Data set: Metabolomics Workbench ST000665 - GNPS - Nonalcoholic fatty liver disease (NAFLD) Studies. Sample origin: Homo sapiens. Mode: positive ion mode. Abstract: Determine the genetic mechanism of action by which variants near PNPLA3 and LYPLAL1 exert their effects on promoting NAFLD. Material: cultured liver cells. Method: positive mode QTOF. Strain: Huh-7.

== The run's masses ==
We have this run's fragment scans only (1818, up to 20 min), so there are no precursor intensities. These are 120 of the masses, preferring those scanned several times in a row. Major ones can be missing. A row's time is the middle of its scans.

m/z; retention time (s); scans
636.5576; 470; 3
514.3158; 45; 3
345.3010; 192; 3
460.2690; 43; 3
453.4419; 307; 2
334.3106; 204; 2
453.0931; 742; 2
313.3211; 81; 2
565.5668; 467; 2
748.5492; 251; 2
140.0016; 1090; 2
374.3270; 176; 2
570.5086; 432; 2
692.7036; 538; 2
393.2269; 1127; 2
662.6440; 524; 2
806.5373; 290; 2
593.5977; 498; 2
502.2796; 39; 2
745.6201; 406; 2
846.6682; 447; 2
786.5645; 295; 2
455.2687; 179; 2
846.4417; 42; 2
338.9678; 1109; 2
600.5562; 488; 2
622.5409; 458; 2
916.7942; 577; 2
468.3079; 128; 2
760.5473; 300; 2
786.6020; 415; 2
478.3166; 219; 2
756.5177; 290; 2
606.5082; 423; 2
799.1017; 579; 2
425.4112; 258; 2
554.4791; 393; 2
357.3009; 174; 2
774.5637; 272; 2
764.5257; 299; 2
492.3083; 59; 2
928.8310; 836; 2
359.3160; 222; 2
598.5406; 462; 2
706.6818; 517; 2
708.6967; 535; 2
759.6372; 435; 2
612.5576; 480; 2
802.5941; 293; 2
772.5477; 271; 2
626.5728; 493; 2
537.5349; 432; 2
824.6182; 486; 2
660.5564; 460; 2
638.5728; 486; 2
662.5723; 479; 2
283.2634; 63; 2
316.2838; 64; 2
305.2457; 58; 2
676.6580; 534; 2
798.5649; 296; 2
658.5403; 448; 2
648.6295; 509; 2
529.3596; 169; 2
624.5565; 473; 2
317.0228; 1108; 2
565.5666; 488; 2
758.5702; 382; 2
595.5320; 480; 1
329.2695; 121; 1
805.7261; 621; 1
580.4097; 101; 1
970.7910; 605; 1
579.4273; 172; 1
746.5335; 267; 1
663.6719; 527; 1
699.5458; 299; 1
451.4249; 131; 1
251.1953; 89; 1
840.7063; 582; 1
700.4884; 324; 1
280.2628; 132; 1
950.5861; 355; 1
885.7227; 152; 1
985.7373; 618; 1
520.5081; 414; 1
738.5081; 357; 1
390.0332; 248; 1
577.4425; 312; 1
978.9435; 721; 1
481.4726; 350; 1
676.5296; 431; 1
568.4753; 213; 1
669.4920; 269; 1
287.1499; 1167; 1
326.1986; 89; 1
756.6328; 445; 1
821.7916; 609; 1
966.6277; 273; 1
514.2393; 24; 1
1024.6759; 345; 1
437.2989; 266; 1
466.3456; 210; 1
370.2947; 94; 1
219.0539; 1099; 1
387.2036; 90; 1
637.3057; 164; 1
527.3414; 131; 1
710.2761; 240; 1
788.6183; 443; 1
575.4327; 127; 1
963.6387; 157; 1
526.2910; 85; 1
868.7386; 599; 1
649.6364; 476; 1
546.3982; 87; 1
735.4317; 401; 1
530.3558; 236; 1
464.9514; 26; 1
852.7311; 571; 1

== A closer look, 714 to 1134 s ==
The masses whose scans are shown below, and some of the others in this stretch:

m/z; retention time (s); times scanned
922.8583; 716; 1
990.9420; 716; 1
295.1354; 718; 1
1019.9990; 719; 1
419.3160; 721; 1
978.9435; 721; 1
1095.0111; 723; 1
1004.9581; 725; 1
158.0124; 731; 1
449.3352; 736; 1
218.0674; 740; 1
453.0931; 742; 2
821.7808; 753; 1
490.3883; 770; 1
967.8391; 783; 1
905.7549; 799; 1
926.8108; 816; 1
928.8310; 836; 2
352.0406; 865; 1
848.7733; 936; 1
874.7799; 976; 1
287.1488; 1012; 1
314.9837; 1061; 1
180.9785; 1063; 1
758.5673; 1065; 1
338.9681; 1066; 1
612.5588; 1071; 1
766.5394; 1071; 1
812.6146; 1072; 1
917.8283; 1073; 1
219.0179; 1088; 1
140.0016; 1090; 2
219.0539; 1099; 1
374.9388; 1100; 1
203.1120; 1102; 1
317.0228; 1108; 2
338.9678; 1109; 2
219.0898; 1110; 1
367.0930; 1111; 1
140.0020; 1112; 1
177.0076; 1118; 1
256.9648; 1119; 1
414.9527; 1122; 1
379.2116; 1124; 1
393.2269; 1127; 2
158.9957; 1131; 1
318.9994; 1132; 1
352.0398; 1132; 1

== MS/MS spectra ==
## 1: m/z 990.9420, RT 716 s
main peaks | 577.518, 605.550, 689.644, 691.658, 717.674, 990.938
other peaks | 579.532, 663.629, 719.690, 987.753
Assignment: Level 3: TG 60:1 | C63H120O6 | [M+NH4]+.
Assigned peaks: m/z 990.938 precursor; m/z 719.690 C47H91O4+; m/z 717.674 C47H89O4+; m/z 691.658 C45H87O4+; m/z 689.644 C45H85O4+; m/z 663.629 C43H83O4+; m/z 605.550 C39H73O4+; m/z 577.518 C37H69O4+

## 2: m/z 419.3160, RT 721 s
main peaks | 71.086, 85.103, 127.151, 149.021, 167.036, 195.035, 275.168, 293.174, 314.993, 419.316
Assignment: Best ion formula, uncertain: C26H43O4+. This spectrum alone may not be enough to confirm it. Some main peaks are unassigned, so the spectrum may be mixed.

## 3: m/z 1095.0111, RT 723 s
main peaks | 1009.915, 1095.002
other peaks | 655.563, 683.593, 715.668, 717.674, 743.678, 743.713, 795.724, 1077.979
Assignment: The ion is C71H132NO6+. A better scan would help confirm this.
Assigned peaks: m/z 1095.002 precursor; m/z 1077.979 C71H129O6+ (NH3 lost); m/z 1009.915 C66H121O6+ (C5H11N lost); m/z 795.724 C53H95O4+; m/z 743.713 C46H95O6+; m/z 743.678 C48H89NO4+•; m/z 717.674 C47H89O4+

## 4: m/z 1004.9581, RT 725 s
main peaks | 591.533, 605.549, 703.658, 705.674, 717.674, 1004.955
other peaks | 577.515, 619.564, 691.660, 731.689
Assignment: triacylglycerol; TG 61:1; C64H122O6; [M+NH4]+. Only the total of carbons and double bonds is known.
Assigned peaks: m/z 1004.955 precursor; m/z 731.689 C48H91O4+; m/z 717.674 C47H89O4+; m/z 705.674 C46H89O4+; m/z 703.658 C46H87O4+; m/z 691.660 C45H87O4+; m/z 619.564 C40H75O4+; m/z 605.549 C39H73O4+; m/z 591.533 C38H71O4+

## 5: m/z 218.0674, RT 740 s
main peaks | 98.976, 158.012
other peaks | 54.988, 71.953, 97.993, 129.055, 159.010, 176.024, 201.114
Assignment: Likely calcium adduct ion: CaC5H17NO4Na+.

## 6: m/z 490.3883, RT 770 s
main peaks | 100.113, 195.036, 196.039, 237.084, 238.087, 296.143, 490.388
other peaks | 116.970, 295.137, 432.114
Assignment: Small ions: 100.113 C6H14N+. Formula: undetermined. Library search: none.

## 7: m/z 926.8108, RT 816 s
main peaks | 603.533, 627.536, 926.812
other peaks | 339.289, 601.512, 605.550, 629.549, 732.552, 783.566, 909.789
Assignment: Neutral losses: NH3 to 909.789. Formula: undetermined. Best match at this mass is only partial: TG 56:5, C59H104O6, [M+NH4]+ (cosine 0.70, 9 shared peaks).

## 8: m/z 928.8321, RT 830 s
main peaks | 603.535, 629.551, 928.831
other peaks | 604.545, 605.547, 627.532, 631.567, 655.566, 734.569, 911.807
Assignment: triacylglycerol; TG 56:4; C59H106O6; [M+NH4]+. Sum composition; the individual chains are not resolved.
Assigned peaks: m/z 928.831 precursor; m/z 911.807 C59H107O6+ (NH3 lost); m/z 655.566 C43H75O4+; m/z 631.567 C41H75O4+; m/z 629.551 C41H73O4+; m/z 627.532 C41H71O4+; m/z 603.535 C39H71O4+

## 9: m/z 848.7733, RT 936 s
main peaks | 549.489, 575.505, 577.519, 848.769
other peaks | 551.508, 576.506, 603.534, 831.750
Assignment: Lipid: TG 50:2 (C53H98O6, [M+NH4]+). Only the total of carbons and double bonds is known.
Assigned peaks: m/z 848.769 precursor; m/z 831.750 C53H99O6+ (NH3 lost); m/z 603.534 C39H71O4+; m/z 577.519 C37H69O4+; m/z 575.505 C37H67O4+; m/z 551.508 C35H67O4+; m/z 549.489 C35H65O4+

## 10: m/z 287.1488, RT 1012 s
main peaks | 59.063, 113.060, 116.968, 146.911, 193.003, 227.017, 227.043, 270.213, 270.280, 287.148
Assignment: Small ions: 113.060 C6H9O2+. Formula: undetermined. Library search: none.

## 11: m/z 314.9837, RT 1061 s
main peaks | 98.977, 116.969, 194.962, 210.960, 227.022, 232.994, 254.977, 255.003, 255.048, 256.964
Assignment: Reads as inorganic or metal-containing ion. A better scan would help confirm this.

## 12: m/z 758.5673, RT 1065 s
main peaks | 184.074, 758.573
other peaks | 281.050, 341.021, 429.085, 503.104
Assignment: phosphatidylcholine; PC 34:2; C42H80NO8P; [M+H]+.
Assigned peaks: m/z 758.573 precursor; m/z 184.074 C5H15NO4P+

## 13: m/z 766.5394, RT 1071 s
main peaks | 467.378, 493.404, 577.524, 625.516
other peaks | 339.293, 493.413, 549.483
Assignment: [M+H]+ of PE 38:5, C43H76NO8P (rule-based lipid annotation).
Assigned peaks: m/z 467.378 C31H49NO2+•

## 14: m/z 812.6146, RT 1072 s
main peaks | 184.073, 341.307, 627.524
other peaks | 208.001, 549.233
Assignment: Tentatively the lipid PC 38:3 (C46H86NO8P, [M+H]+).
Assigned peaks: m/z 341.307 C21H41O3+; m/z 208.001 C5H7NO6P+; m/z 184.073 C5H15NO4P+

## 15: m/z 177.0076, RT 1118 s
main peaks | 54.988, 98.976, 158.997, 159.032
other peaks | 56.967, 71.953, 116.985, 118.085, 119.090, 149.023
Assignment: Reads as metal adduct ion.

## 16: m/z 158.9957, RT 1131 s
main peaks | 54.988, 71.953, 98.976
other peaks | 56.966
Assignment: Reads as inorganic or metal-containing ion.

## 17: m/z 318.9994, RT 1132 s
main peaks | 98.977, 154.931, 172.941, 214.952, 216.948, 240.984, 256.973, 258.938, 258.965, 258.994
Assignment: Reads as inorganic or metal-containing ion.

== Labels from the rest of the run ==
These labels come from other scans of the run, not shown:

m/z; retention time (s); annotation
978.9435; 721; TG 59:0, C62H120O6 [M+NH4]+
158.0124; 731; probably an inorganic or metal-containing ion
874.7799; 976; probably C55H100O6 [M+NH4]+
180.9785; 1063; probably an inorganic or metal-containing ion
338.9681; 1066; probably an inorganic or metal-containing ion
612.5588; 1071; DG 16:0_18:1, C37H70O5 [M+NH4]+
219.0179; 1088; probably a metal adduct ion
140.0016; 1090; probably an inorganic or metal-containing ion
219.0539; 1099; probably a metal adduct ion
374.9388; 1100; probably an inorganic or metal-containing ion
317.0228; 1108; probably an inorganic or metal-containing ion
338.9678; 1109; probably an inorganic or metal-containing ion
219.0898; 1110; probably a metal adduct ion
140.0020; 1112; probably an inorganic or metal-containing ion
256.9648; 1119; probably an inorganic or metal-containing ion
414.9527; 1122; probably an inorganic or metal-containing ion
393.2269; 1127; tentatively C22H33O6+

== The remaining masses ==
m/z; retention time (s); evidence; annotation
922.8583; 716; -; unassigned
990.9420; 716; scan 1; TG 60:1, C63H120O6 [M+NH4]+
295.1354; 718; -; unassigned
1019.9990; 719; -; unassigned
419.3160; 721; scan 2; tentatively C26H43O4+ (the spectrum may be mixed)
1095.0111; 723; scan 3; probably C71H132NO6+
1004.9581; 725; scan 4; TG 61:1, C64H122O6 [M+NH4]+
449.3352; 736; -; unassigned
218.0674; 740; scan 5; probably a calcium adduct ion
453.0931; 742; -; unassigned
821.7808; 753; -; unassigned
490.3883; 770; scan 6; unassigned
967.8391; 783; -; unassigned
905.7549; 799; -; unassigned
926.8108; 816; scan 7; unassigned
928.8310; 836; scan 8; TG 56:4, C59H106O6 [M+NH4]+
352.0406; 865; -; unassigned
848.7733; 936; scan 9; TG 50:2, C53H98O6 [M+NH4]+
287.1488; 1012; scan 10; unassigned
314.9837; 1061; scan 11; probably an inorganic or metal-containing ion
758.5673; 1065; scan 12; PC 34:2, C42H80NO8P [M+H]+
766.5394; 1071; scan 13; PE 38:5, C43H76NO8P [M+H]+
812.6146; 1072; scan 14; tentatively PC 38:3, C46H86NO8P [M+H]+
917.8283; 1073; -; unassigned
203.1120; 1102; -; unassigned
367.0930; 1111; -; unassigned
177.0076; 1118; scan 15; probably a metal adduct ion
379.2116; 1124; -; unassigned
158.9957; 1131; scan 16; probably an inorganic or metal-containing ion
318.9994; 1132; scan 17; probably an inorganic or metal-containing ion
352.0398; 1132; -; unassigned